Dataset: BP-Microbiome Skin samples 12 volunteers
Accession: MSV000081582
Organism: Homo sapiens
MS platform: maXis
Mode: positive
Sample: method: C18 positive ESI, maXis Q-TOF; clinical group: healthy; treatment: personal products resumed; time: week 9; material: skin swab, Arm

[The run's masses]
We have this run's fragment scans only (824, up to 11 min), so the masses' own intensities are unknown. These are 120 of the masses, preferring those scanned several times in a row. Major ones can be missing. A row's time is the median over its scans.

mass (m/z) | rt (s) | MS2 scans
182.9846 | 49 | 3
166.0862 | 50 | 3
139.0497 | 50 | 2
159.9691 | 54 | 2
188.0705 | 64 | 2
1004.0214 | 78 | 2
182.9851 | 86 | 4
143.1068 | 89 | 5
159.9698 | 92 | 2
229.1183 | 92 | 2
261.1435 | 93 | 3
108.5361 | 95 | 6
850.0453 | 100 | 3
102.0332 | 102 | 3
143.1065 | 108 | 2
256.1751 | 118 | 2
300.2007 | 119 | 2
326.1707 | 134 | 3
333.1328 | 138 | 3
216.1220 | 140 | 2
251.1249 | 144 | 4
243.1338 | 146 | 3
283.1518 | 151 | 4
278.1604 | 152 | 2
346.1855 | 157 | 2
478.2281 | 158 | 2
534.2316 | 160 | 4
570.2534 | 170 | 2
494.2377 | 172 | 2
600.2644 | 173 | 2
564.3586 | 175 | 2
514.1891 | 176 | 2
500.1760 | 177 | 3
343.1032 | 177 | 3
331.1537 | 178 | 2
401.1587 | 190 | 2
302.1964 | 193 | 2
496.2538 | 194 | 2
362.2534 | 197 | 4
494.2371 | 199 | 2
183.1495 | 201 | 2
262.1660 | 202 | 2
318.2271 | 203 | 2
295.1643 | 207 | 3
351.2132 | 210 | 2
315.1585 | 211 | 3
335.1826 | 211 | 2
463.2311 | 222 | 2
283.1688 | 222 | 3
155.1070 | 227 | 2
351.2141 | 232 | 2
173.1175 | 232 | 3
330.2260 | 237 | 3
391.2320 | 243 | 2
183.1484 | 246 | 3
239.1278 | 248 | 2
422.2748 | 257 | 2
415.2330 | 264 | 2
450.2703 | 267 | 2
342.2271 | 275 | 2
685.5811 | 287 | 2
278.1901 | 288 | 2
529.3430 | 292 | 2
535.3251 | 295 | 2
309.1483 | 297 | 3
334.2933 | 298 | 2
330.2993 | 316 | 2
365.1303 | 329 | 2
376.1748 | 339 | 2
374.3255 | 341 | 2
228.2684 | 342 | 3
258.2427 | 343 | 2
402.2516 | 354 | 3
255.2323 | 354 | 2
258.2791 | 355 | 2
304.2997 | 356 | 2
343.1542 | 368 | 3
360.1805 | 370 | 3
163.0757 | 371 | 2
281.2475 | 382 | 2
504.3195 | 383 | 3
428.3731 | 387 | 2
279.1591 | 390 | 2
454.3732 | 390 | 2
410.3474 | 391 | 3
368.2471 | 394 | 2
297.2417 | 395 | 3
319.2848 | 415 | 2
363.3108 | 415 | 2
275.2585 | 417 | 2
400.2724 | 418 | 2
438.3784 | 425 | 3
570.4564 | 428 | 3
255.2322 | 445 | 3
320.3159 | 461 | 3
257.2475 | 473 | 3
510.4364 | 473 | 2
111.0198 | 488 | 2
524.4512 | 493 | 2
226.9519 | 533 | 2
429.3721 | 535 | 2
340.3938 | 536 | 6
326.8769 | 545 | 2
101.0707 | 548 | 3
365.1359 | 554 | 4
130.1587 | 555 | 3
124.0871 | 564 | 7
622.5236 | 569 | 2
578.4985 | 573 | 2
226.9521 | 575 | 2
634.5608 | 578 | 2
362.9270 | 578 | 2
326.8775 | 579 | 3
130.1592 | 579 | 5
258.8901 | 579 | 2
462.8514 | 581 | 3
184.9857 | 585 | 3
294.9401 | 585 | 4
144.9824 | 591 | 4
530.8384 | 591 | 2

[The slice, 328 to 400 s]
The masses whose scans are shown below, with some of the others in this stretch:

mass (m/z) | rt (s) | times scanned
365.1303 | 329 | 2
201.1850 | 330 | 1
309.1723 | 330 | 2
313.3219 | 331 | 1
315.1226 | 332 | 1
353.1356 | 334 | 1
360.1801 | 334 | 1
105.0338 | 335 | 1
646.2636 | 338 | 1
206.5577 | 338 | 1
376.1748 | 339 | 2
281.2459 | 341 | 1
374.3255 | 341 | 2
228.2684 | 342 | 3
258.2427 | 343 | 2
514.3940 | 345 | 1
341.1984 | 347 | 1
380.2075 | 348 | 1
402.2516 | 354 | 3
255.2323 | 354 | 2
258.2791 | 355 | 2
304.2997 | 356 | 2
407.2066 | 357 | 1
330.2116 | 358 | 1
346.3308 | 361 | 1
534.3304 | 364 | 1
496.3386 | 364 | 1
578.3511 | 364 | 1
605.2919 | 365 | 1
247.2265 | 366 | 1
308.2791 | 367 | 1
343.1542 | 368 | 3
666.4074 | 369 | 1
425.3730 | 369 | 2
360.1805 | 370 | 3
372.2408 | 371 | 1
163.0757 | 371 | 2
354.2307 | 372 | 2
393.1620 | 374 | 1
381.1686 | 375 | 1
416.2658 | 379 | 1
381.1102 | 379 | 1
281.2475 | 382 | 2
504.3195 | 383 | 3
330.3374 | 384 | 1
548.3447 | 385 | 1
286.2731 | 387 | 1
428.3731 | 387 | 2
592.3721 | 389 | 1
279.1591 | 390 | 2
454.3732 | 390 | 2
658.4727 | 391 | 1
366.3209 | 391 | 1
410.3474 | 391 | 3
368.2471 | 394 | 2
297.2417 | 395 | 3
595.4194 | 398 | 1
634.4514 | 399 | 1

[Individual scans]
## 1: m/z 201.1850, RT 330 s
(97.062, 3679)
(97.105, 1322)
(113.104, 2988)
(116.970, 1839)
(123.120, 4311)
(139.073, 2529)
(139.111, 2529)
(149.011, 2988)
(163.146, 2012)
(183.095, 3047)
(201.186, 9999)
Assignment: Ion formula probably C12H25O2+. This ion alone may not settle the call. Some main peaks are unassigned, so the spectrum may be mixed.

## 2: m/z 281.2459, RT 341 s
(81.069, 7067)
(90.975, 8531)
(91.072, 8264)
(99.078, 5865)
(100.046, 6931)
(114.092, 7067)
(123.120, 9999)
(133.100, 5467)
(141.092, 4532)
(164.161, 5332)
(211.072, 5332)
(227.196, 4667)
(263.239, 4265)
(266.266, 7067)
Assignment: Ion formula probably C18H33O2+. This scan alone may not settle the call.

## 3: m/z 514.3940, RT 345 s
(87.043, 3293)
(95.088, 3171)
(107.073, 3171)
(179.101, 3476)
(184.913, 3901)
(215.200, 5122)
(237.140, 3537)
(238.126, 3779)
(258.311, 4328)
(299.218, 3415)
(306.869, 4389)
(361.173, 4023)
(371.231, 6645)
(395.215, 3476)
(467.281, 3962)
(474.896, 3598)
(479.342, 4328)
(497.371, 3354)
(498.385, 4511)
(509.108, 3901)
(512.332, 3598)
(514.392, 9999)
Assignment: Ion formula probably C25H56NO9+. This scan alone may not settle the call. Some main peaks are unassigned, so the spectrum may be mixed.

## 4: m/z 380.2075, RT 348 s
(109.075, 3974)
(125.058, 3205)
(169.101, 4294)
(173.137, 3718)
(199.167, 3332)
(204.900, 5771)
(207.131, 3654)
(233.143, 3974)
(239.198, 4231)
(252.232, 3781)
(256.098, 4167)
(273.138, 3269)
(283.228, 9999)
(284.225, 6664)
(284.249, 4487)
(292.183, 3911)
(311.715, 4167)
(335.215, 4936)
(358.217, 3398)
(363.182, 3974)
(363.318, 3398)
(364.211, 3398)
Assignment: Ion formula probably C15H35NNaO6S+. This ion alone may not settle the call.

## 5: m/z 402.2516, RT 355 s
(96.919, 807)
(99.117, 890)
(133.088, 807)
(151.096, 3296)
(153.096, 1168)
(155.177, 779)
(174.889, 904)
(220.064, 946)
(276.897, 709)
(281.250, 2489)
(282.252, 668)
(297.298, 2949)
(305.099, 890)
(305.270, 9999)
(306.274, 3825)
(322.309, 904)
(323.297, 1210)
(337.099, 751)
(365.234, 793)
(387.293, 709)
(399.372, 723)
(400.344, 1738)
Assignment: Ion formula probably C17H40NO7S+. This scan alone may not settle the call.

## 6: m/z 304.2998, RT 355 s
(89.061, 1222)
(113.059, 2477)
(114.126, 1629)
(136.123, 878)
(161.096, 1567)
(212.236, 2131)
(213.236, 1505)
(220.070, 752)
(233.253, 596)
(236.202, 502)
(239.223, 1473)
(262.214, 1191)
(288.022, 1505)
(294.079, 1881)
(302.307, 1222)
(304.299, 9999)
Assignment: Ion formula probably C21H38N+. Some main peaks are unassigned, so the spectrum may be mixed.

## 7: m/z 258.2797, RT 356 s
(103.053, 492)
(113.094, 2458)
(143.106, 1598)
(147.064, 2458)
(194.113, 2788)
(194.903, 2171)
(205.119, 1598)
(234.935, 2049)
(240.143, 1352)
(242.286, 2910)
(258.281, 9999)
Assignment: Ion formula probably C16H36NO+. This scan alone may not settle the call. Some main peaks are unassigned, so the spectrum may be mixed.

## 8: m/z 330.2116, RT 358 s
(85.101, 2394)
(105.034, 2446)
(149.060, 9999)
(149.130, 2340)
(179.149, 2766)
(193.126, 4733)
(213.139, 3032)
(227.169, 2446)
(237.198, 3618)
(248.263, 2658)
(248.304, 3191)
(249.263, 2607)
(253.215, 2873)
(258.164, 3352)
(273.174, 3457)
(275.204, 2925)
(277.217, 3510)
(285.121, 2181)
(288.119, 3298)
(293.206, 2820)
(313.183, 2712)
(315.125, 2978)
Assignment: Mass differences fit NH3 to 313.183. Fragments with one fitting formula: 85.101 C6H13+. No confident formula. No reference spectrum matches.

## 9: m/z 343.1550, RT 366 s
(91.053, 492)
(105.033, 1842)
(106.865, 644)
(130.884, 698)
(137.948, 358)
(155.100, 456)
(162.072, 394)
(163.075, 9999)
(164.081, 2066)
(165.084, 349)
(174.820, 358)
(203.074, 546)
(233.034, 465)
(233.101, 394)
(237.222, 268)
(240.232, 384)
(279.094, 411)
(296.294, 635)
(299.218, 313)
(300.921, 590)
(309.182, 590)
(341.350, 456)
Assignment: Tentatively Di(propylene glycol) dibenzoate, CC(COCC(C)OC(=O)c1ccccc1)OC(=O)c1ccccc1 or a related isomer (C20H22O5, [M+H]+). This scan alone may not settle the call. Confidence 0.69.
Assigned peaks:
  91.053 = C7H7+
  105.033 = C7H5O+
  163.075 = C10H11O2+
Possible structures for C20H22O5 [M+H]+ (probability):
  Di(propylene glycol) dibenzoate, CC(COCC(C)OC(=O)c1ccccc1)OC(=O)c1ccccc1, p=0.46
  2-(2-benzoyloxypropoxy)propyl benzoate, CC(COC(=O)c1ccccc1)OCC(C)OC(=O)c1ccccc1, p=0.07
  3-(3-benzoyloxypropoxy)propyl benzoate, O=C(OCCCOCCCOC(=O)c1ccccc1)c1ccccc1, p=0.07
  other, p=0.40

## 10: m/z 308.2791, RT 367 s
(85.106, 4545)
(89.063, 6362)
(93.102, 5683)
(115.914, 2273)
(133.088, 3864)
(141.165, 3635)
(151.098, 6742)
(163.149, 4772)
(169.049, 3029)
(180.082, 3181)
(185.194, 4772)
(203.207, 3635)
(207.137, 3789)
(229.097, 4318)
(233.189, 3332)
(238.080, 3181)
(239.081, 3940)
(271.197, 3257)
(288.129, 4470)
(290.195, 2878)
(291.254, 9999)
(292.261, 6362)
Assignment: Mass differences fit NH3 to 291.254. No confident formula. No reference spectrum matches.

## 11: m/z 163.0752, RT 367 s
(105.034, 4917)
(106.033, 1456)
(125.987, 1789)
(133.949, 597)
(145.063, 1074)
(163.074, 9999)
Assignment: C10H11O2+; most likely C10H10O2 as [M+H]+. No structure assigned. Confidence 0.82.
Assigned peaks:
  105.034 = C7H5O+
  163.074 = C10H11O2+ (precursor)
Possible structures for C10H10O2 [M+H]+ (probability):
  Benzoylacetone, CC(=O)CC(=O)c1ccccc1, p=0.30
  1-(7-methoxycyclohepta-1,3,4,6-tetraen-1-yl)ethanone, COC1=CC=C=CC=C1C(C)=O, p=0.06
  Allyl benzoate, C=CCOC(=O)c1ccccc1, p=0.05
  other, p=0.59

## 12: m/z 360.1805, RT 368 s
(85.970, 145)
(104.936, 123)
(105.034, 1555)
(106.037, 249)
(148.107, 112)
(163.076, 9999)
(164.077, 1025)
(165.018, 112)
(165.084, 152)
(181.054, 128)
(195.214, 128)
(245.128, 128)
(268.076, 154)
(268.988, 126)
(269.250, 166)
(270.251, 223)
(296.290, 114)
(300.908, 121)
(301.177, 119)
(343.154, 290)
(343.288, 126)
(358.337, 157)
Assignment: Elutes with scan 9, and together they fit one molecule, C20H22O5, as [M+H]+ there and [M+NH4]+ here. That would make the ion C20H26NO5+.
Assigned peaks:
  105.034 = C7H5O+
  163.076 = C10H11O2+

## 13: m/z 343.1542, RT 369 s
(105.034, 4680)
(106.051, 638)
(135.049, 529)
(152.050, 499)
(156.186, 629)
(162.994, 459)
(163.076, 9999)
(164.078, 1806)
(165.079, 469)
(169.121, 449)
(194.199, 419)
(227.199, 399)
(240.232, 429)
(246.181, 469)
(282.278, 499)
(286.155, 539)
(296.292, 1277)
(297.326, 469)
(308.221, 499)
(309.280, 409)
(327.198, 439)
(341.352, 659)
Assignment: [M+H]+ of C20H22O5; best candidate, uncertain: Di(propylene glycol) dibenzoate, CC(COCC(C)OC(=O)c1ccccc1)OC(=O)c1ccccc1. This scan alone may not settle the call. Confidence 0.53.
Assigned peaks:
  105.034 = C7H5O+
  163.076 = C10H11O2+
  169.121 = C10H17O2+
Possible structures for C20H22O5 [M+H]+ (probability):
  Di(propylene glycol) dibenzoate, CC(COCC(C)OC(=O)c1ccccc1)OC(=O)c1ccccc1, p=0.53
  3-(3-benzoyloxypropoxy)propyl benzoate, O=C(OCCCOCCCOC(=O)c1ccccc1)c1ccccc1, p=0.09
  2-(2-benzoyloxypropoxy)propyl benzoate, CC(COC(=O)c1ccccc1)OCC(C)OC(=O)c1ccccc1, p=0.07
  3-(2-benzoyloxypropoxy)propyl benzoate, CC(COCCCOC(=O)c1ccccc1)OC(=O)c1ccccc1, p=0.03
  other, p=0.28

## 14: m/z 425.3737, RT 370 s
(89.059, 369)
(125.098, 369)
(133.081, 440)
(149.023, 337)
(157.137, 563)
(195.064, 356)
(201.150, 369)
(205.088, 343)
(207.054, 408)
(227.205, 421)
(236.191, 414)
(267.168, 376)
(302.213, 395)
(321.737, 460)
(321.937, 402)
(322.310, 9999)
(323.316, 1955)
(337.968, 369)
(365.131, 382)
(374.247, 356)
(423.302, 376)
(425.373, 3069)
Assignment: Ion formula probably C25H49N2O3+. Confidence 0.57.
Assigned peaks:
  322.310 = C21H40NO+
  425.373 = C25H49N2O3+ (precursor)
Possible structures for C25H48N2O3 [M+H]+ (probability):
  CCCCCCCCC=CCCCCCCCC(=O)NCCC[N+](C)(C)CC(=O)[O-], p=0.45
  other, p=0.55

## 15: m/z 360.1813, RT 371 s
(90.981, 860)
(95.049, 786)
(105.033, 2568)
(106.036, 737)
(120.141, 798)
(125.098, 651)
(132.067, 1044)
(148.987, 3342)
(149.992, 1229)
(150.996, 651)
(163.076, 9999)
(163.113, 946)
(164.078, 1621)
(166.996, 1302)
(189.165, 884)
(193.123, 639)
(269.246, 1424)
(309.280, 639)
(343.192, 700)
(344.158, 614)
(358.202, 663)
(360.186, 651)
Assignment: Appears at about the same time as scan 9, and together they fit one molecule, C20H22O5, as [M+H]+ there and [M+NH4]+ here. The ion is then C20H26NO5+.
Assigned peaks:
  95.049 = C6H7O+
  105.033 = C7H5O+
  163.076 = C10H11O2+
  189.165 = C14H21+
  193.123 = C12H17O2+

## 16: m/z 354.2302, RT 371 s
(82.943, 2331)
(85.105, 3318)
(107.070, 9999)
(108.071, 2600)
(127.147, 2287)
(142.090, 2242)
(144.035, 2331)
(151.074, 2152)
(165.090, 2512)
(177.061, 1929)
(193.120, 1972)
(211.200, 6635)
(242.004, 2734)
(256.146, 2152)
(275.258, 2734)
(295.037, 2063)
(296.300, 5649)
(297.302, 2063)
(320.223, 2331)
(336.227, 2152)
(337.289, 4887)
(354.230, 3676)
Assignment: Ion formula probably C16H36NO5S+. This ion alone may not settle the call. Some main peaks are unassigned, so the spectrum may be mixed.

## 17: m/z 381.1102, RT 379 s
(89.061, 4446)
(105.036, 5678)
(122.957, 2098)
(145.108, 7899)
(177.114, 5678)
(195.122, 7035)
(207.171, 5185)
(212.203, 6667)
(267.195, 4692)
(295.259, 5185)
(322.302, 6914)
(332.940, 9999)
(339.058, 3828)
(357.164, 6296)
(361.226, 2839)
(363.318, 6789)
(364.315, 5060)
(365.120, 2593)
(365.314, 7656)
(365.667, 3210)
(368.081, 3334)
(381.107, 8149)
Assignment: Ion formula probably C20H22KO5+. This ion alone may not settle the call. Some main peaks are unassigned, so the spectrum may be mixed.

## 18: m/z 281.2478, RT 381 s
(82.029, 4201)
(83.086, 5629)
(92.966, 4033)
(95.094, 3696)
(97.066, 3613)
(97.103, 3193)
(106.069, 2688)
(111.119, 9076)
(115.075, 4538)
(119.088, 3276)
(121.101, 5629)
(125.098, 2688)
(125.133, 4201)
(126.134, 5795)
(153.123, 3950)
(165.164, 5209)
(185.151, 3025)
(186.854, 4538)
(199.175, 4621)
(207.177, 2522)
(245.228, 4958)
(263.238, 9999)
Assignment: Mass differences fit H2O to 263.238. Fragments with one fitting formula: 165.164 C12H21+, 125.133 C9H17+, 121.101 C9H13+, 97.066 C6H9O+, 83.086 C6H11+. No confident formula. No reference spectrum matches.

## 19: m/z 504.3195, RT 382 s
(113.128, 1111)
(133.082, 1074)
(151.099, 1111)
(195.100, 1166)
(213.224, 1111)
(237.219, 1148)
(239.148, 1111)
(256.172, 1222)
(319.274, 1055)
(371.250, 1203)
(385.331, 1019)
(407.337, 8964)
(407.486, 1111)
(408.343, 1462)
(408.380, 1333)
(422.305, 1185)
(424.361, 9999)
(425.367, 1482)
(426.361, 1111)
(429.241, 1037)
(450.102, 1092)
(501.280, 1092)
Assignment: Ion formula probably C22H50NO9S+. This scan alone may not settle the call.

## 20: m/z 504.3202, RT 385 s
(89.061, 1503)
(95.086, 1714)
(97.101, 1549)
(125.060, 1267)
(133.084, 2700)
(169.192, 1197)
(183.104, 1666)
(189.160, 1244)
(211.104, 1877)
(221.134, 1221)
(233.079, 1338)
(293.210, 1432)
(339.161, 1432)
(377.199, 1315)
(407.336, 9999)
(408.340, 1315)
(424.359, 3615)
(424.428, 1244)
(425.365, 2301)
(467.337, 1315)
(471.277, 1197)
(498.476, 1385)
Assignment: Ion formula probably C22H50NO9S+. This scan alone may not settle the call.

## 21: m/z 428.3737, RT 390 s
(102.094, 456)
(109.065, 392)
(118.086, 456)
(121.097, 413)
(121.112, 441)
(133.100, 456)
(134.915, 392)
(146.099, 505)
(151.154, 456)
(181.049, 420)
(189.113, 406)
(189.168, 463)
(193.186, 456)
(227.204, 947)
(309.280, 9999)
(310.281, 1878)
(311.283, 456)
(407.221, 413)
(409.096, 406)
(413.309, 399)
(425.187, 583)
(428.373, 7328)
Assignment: Ion formula probably C25H50NO4+. Confidence 0.89.
Assigned peaks:
  118.086 = C5H12NO2+
  133.100 = C10H13+
  189.113 = C9H17O4+
  309.280 = C20H37O2+
  428.373 = C25H50NO4+ (precursor)

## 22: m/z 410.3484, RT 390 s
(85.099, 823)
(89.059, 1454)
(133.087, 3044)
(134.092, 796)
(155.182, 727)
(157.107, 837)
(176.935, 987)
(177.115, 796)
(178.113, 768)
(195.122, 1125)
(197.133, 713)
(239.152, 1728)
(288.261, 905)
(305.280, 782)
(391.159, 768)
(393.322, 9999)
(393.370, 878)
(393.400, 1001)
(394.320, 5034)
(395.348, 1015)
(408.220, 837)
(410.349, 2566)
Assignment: The ion is C21H48NO6+. This scan alone may not settle the call. Confidence 0.97.
Assigned peaks:
  195.122 = C8H19O5+
  393.322 = C21H45O6+
  410.349 = C21H48NO6+ (precursor)

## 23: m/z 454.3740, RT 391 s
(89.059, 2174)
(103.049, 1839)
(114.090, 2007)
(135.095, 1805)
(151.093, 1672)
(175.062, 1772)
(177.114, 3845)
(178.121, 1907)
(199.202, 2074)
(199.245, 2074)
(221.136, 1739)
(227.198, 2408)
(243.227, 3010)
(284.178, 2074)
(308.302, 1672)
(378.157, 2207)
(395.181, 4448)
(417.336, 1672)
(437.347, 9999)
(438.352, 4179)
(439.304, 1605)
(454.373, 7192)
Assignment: The ion is C23H52NO7+. This scan alone may not settle the call. Some main peaks are unassigned, so the spectrum may be mixed.

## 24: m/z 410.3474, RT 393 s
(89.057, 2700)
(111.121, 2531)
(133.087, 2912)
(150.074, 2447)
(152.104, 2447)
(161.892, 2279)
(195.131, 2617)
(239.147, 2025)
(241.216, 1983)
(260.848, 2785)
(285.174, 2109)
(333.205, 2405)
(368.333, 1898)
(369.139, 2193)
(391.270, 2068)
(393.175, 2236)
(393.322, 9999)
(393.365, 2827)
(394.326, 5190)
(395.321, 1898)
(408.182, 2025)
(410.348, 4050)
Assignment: The ion is C21H48NO6+. This scan alone may not settle the call. Some main peaks are unassigned, so the spectrum may be mixed.

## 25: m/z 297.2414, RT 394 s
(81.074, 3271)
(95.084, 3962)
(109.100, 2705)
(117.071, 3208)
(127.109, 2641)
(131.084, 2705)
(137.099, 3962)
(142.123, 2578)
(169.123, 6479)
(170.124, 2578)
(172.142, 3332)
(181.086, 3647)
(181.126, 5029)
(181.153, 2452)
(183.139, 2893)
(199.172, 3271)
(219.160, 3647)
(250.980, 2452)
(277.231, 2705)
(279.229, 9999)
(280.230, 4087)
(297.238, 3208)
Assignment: Ion formula probably C18H33O3+. Some main peaks are unassigned, so the spectrum may be mixed.

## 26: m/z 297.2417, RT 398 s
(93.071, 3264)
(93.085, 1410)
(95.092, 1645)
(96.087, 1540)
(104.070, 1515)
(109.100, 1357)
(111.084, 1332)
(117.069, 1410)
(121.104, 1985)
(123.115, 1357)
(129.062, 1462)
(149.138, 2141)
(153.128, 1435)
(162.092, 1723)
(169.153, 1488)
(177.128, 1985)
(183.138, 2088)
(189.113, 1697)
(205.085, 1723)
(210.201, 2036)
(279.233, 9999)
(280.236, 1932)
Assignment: The ion is C18H33O3+. Some main peaks are unassigned, so the spectrum may be mixed.

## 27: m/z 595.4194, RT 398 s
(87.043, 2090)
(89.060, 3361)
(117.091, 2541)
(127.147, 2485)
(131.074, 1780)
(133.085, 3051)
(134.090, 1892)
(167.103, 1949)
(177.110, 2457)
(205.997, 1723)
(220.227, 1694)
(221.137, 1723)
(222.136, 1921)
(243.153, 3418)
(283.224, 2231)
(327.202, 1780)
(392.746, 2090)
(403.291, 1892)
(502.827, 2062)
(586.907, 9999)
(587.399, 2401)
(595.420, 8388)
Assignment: Fragments with one fitting formula: 127.147 C9H19+, 89.060 C4H9O2+, 87.043 C4H7O2+. Often a marker: 89.060 (polyethylene glycol unit); isomers are possible. No confident formula. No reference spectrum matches.

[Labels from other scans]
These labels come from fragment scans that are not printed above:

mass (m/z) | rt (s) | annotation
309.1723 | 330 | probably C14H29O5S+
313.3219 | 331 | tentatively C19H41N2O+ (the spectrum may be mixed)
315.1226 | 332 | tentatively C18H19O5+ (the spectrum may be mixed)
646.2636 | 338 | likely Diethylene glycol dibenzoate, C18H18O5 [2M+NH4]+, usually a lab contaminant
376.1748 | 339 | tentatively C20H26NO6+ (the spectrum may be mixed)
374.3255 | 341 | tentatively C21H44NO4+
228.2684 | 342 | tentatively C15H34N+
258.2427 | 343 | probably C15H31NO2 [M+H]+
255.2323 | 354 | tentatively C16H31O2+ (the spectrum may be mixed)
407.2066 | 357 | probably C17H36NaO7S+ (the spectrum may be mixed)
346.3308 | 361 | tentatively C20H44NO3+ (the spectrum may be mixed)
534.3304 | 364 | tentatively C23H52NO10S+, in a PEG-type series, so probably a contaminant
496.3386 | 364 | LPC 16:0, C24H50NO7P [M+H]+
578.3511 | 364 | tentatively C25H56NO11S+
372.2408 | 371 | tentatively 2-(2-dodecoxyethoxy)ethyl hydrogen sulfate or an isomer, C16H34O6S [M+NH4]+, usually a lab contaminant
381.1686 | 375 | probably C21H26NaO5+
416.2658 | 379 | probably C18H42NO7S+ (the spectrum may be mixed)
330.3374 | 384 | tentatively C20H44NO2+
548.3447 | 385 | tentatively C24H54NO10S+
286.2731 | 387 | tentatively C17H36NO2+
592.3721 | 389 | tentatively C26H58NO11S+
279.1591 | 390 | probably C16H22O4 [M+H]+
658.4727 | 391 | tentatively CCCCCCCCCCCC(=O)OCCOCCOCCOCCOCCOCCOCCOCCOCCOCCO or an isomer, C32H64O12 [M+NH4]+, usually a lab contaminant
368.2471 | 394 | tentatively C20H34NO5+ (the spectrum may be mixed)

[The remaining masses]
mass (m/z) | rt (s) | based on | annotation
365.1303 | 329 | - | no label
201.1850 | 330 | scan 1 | tentatively C12H25O2+ (the spectrum may be mixed)
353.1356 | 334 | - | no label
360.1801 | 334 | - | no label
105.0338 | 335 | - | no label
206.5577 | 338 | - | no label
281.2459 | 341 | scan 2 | tentatively C18H33O2+
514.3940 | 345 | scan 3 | tentatively C25H56NO9+ (the spectrum may be mixed)
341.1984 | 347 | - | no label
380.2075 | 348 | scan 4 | tentatively C15H35NNaO6S+
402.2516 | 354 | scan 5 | tentatively C17H40NO7S+, in a PEG-type series, so probably a contaminant
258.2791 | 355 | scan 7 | tentatively C16H36NO+ (the spectrum may be mixed)
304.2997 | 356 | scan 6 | tentatively C21H38N+ (the spectrum may be mixed)
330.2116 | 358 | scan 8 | no label
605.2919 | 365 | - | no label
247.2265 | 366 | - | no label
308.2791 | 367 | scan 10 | no label
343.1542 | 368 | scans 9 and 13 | tentatively Di(propylene glycol) dibenzoate or an isomer, C20H22O5 [M+H]+, usually a lab contaminant
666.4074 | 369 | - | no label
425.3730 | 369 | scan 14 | tentatively C25H49N2O3+
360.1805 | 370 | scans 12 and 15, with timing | probably [M+NH4]+ of the molecule that gives 343.1542 (tentatively Di(propylene glycol) dibenzoate or an isomer), usually a lab contaminant
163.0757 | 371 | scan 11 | probably C10H10O2 [M+H]+
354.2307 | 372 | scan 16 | tentatively C16H36NO5S+ (the spectrum may be mixed)
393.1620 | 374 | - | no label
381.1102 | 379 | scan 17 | tentatively C20H22KO5+ (the spectrum may be mixed)
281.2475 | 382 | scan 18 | no label
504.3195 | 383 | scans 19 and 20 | tentatively C22H50NO9S+
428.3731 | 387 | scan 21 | tentatively C25H50NO4+
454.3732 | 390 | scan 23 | probably C23H52NO7+ (the spectrum may be mixed)
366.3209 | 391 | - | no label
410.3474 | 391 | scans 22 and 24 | probably C21H48NO6+
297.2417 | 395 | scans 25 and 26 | tentatively C18H33O3+ (the spectrum may be mixed)
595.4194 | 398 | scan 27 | no label
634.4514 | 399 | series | probably a PEG-type polymer or detergent, one of a series 44.026 Da apart in neutral mass

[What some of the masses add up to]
- At 368 s, 2 masses probably come from one molecule, tentatively Di(propylene glycol) dibenzoate or an isomer (C20H22O5), usually a lab contaminant: 343.1542 [M+H]+ and 360.1805 [M+NH4]+.